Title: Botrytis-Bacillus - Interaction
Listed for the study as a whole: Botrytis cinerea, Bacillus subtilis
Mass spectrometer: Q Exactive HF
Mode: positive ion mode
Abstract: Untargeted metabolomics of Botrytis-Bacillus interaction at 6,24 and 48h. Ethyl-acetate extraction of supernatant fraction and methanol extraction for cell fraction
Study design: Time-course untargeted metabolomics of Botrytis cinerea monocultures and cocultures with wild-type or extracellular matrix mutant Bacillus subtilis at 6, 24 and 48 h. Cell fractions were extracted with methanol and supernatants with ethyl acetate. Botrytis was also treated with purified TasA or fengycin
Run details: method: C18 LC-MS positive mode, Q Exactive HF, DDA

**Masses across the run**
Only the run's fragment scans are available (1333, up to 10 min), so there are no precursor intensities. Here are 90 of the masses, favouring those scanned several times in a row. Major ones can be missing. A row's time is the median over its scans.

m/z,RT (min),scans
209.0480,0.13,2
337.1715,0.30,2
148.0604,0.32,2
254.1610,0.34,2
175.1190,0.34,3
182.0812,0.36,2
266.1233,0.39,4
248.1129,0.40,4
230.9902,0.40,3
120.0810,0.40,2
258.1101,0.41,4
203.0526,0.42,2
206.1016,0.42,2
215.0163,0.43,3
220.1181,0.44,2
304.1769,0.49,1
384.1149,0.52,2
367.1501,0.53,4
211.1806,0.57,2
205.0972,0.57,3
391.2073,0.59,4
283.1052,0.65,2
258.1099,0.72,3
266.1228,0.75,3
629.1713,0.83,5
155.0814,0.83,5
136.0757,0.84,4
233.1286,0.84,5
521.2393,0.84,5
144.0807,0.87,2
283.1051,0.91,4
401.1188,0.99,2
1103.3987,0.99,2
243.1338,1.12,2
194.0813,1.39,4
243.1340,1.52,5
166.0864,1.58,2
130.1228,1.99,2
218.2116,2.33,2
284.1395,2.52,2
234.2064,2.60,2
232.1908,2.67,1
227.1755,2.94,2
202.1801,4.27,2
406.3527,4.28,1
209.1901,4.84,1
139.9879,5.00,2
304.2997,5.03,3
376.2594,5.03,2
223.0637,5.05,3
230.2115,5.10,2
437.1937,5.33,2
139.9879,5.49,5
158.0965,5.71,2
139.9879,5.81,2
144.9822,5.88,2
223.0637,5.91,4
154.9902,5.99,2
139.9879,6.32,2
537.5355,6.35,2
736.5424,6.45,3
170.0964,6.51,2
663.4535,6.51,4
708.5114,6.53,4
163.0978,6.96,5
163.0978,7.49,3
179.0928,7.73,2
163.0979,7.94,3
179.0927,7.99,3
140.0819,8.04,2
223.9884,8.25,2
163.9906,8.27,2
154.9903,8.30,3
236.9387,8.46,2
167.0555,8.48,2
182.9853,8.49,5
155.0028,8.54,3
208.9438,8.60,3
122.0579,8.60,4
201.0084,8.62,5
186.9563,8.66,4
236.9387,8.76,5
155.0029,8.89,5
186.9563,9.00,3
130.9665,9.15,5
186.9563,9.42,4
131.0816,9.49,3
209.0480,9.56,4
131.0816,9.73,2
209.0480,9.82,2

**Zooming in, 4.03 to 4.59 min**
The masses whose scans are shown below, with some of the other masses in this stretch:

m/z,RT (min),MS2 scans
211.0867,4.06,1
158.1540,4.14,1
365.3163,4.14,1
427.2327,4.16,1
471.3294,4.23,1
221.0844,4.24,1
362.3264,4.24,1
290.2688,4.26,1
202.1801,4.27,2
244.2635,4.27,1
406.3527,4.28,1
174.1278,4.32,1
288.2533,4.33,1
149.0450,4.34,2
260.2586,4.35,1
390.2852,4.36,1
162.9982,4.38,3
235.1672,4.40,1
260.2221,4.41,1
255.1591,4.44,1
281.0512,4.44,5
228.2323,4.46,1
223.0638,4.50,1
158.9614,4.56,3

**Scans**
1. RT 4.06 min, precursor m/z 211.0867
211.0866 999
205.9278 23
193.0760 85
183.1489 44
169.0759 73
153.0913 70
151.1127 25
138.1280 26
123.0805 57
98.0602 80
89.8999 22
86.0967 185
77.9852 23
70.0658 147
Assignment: Ion formula C13H11N2O+; adduct and structure open.

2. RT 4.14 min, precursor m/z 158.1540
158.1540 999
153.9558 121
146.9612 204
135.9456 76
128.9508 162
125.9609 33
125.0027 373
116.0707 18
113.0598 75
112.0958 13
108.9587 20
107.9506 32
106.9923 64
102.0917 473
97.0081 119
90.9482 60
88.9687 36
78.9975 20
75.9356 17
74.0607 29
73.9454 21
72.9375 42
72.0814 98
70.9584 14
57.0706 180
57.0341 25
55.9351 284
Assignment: C9H20NO+; most likely C9H19NO as [M+H]+. No structure assigned.

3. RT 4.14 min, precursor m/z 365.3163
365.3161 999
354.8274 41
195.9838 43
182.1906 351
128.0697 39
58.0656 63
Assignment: Tentatively CC1(C)CC2(CC(C)(C)N1)OC1(CCCCCCCCCCC1)NC2=O (C22H40N2O2, [M+H]+). Confidence 0.52.
Chance of each structure for C22H40N2O2 [M+H]+:
  CC1(C)CC2(CC(C)(C)N1)OC1(CCCCCCCCCCC1)NC2=O: 0.52
  CCCCCCCCC1CC2(C1)NC(=O)C1(CC(C)(C)NC(C)(C)C1)O2: 0.14
  CCCCCCN1C(=O)C2(CC(C)(C)NC(C)(C)C2)OC12CCCCC2: 0.05
  other: 0.29
Annotated peaks:
  365.3161 precursor
  182.1906 C12H24N+
  58.0656 C3H8N+

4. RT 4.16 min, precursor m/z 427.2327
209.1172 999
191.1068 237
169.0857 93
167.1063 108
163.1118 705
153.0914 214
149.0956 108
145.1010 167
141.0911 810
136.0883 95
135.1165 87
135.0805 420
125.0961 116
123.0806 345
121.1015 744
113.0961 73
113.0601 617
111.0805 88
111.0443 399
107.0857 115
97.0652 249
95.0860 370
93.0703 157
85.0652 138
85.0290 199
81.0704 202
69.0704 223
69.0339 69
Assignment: C22H35O8+; most likely C22H34O8 as [M+H]+. No structure assigned. Confidence 0.89.
Chance of each structure for C22H34O8 [M+H]+:
  Botcinin A, CCCCC(O)C=CC(=O)OC1C(C)OC2(C)C(OC(C)=O)C(C)C(=O)OC2C1C: 0.26
  other: 0.74
Annotated peaks:
  209.1172 C12H17O3+
  191.1068 C12H15O2+
  169.0857 C9H13O3+
  167.1063 C10H15O2+
  163.1118 C11H15O+
  153.0914 C9H13O2+
  149.0956 C10H13O+
  145.1010 C11H13+
  141.0911 C8H13O2+
  135.1165 C10H15+
  135.0805 C9H11O+
  125.0961 C8H13O+
  123.0806 C8H11O+
  121.1015 C9H13+
  113.0961 C7H13O+
  113.0601 C6H9O2+
  111.0805 C7H11O+
  111.0443 C6H7O2+
  107.0857 C8H11+
  97.0652 C6H9O+
  95.0860 C7H11+
  93.0703 C7H9+
  85.0652 C5H9O+
  85.0290 C4H5O2+
  81.0704 C6H9+
  69.0704 C5H9+
  69.0339 C4H5O+

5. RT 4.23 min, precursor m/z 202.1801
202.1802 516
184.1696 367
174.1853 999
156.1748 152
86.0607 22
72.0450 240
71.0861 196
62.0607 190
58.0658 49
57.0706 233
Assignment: C11H24NO2+; most likely C11H23NO2 as [M+H]+. No structure assigned. Confidence 0.99. Likely class: Carboxylic acids and derivatives.
Chance of each structure for C11H23NO2 [M+H]+:
  CCCCCCCCN(C=O)CCO (in silico): 0.19
  other: 0.81
Annotated peaks:
  202.1802 precursor
  184.1696 C11H22NO+ (H2O lost)
  174.1853 C10H24NO+ (CO lost)
  156.1748 C10H22N+ (CH2O2 lost)
  72.0450 C3H6NO+
  71.0861 C5H11+
  62.0607 C2H8NO+
  58.0658 C3H8N+
  57.0706 C4H9+

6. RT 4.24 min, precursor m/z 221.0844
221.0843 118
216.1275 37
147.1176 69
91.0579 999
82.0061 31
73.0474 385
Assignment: Reads as metal adduct ion. This scan alone may not settle the call. Confidence 0.95.

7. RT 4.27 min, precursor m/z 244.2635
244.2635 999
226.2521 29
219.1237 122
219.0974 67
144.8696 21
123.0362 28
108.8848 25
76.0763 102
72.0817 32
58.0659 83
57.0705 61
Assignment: C15H34NO+; most likely C15H33NO as [M+H]+. No structure assigned.

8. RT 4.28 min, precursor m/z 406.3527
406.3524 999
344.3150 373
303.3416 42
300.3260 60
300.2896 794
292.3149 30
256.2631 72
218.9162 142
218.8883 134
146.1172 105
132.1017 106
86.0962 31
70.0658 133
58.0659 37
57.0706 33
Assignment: Tentatively CCCCCCCCCCCCN(CCOCCO)CCOCCOCCO or a related isomer (C22H47NO5, [M+H]+). Confidence 0.66. Likely class: Organonitrogen compounds.
Annotated peaks:
  406.3524 precursor
  300.3260 C19H42NO+
  300.2896 C18H38NO2+
  256.2631 C16H34NO+
  146.1172 C7H16NO2+
  132.1017 C6H14NO2+
  70.0658 C4H8N+
  58.0659 C3H8N+
  57.0706 C4H9+

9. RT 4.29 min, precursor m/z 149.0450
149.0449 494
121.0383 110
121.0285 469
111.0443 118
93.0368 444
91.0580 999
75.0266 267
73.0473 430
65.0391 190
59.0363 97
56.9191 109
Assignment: Low-mass fragments fit 111.0443 C6H7O2+.

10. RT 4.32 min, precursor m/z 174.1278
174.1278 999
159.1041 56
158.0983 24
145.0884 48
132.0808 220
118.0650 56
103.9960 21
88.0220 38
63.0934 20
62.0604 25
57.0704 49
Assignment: Tentatively 2,2,4-Trimethyl-1,2-dihydroquinoline, CC1=CC(C)(C)Nc2ccccc21 (C12H15N, [M+H]+). Confidence 0.65. Likely class: Quinolines and derivatives.
Chance of each structure for C12H15N [M+H]+:
  2,2,4-Trimethyl-1,2-dihydroquinoline, CC1=CC(C)(C)Nc2ccccc21: 0.65
  other: 0.35
Annotated peaks:
  174.1278 precursor
  159.1041 C11H13N+•
  145.0884 C10H11N+•
  132.0808 C9H10N+ (C3H6 lost)
  118.0650 C8H8N+ (C4H8 lost)
  57.0704 C4H9+

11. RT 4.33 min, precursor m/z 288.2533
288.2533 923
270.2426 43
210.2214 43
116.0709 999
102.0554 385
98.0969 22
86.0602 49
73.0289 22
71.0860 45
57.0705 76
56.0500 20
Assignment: [M+H]+ of C16H33NO3; probably 2-(dodecylamino)-3-hydroxybutanoic acid, CCCCCCCCCCCCNC(C(=O)O)C(C)O or a near isomer. Confidence 0.78.
Chance of each structure for C16H33NO3 [M+H]+:
  2-(dodecylamino)-3-hydroxybutanoic acid, CCCCCCCCCCCCNC(C(=O)O)C(C)O: 0.34
  3-[2-hydroxydodecyl(methyl)amino]propanoic acid, CCCCCCCCCCC(O)CN(C)CCC(=O)O: 0.06
  other: 0.60
Annotated peaks:
  288.2533 precursor
  270.2426 C16H32NO2+ (H2O lost)
  210.2214 C14H28N+ (C2H6O3 lost)
  116.0709 C5H10NO2+
  102.0554 C4H8NO2+
  86.0602 C4H8NO+
  71.0860 C5H11+
  57.0705 C4H9+

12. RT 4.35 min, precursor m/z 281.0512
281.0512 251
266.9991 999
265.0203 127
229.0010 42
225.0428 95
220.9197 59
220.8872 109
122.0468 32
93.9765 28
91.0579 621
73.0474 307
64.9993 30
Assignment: Reads as siloxane background ion. Confidence 0.95.

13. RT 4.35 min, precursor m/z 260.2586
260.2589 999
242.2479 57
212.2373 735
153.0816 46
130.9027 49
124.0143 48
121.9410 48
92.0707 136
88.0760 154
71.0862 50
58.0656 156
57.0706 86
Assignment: Ion formula C15H34NO2+; adduct and structure open. Confidence 1.00.
Chance of each structure:
  N-(2-hydroxyethyl)-N-methyldodecan-1-amine oxide, CCCCCCCCCCCC[N+](C)([O-])CCO as [M+H]+: 0.25
  dodecyl-bis(hydroxymethyl)-methylazanium, CCCCCCCCCCCC[N+](C)(CO)CO as [M]+: 0.17
  other: 0.58
Annotated peaks:
  260.2589 precursor
  242.2479 C15H32NO+ (H2O lost)
  212.2373 C14H30N+ (CH4O2 lost)
  92.0707 C3H10NO2+
  88.0760 C4H10NO+
  71.0862 C5H11+
  58.0656 C3H8N+
  57.0706 C4H9+

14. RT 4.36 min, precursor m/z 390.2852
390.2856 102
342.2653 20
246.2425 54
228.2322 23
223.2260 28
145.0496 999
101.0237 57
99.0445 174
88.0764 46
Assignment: Low-mass fragments fit 145.0496 C6H9O4+, 101.0237 C4H5O3+, 99.0445 C5H7O2+.

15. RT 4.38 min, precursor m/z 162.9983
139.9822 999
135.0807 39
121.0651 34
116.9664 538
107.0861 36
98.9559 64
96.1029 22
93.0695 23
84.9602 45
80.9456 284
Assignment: Reads as inorganic or metal-containing ion. Confidence 0.80.

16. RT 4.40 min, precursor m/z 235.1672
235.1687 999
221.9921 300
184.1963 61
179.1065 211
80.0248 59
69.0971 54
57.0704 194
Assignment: Low-mass fragments fit 80.0248 C3H2N3+, 57.0704 C4H9+.

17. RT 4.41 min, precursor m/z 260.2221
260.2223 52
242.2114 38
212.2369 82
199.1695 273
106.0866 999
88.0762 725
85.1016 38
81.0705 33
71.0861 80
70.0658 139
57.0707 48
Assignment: Likely N,N-bis(2-hydroxyethyl)decanamide, CCCCCCCCCC(=O)N(CCO)CCO (C14H29NO3, [M+H]+). Confidence 0.76. Likely class: Fatty Acyls.
Chance of each structure for C14H29NO3 [M+H]+:
  N,N-bis(2-hydroxyethyl)decanamide, CCCCCCCCCC(=O)N(CCO)CCO: 0.76
  other: 0.24
Annotated peaks:
  260.2223 precursor
  199.1695 C12H23O2+ (C2H7NO lost)
  106.0866 C4H12NO2+
  88.0762 C4H10NO+
  71.0861 C5H11+
  70.0658 C4H8N+
  57.0707 C4H9+

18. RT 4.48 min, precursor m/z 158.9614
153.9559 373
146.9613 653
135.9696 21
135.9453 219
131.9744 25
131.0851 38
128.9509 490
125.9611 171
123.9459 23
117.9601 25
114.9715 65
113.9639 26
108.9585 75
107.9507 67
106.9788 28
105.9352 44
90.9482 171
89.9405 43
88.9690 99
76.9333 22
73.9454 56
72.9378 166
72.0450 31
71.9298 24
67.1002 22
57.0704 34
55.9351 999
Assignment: Reads as salt cluster ion. Confidence 0.80.

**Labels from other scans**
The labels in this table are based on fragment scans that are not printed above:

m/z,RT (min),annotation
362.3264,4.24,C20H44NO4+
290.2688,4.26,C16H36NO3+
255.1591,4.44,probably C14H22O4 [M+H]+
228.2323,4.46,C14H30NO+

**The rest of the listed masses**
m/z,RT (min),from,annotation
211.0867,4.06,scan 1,probably C13H11N2O+
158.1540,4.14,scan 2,probably C9H19NO [M+H]+
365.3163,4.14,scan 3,"tentatively CC1(C)CC2(CC(C)(C)N1)OC1(CCCCCCCCCCC1)NC2=O, C22H40N2O2 [M+H]+"
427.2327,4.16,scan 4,probably C22H34O8 [M+H]+
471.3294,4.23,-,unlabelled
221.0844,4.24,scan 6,probably a metal adduct ion
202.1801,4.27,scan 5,probably C11H23NO2 [M+H]+
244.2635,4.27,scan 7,probably C15H33NO [M+H]+
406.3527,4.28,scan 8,"tentatively CCCCCCCCCCCCN(CCOCCO)CCOCCOCCO or an isomer, C22H47NO5 [M+H]+, usually a lab contaminant"
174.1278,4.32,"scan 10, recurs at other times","tentatively 2,2,4-Trimethyl-1,2-dihydroquinoline, C12H15N [M+H]+, usually a lab contaminant (perhaps background, or a peak's tail)"
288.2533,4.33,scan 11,"likely 2-(dodecylamino)-3-hydroxybutanoic acid or an isomer, C16H33NO3 [M+H]+"
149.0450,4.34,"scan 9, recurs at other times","unlabelled (perhaps background, or a peak's tail)"
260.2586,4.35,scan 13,C15H34NO2+
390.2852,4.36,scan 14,unlabelled
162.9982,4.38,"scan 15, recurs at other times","probably an inorganic or metal-containing ion (perhaps background, or a peak's tail)"
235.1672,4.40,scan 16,unlabelled
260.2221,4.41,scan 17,"likely N,N-bis(2-hydroxyethyl)decanamide, C14H29NO3 [M+H]+, usually a lab contaminant"
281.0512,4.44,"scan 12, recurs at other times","probably a siloxane background ion (perhaps background, or a peak's tail)"
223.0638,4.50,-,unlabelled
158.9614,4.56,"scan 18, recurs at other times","probably a salt cluster ion (perhaps background, or a peak's tail)"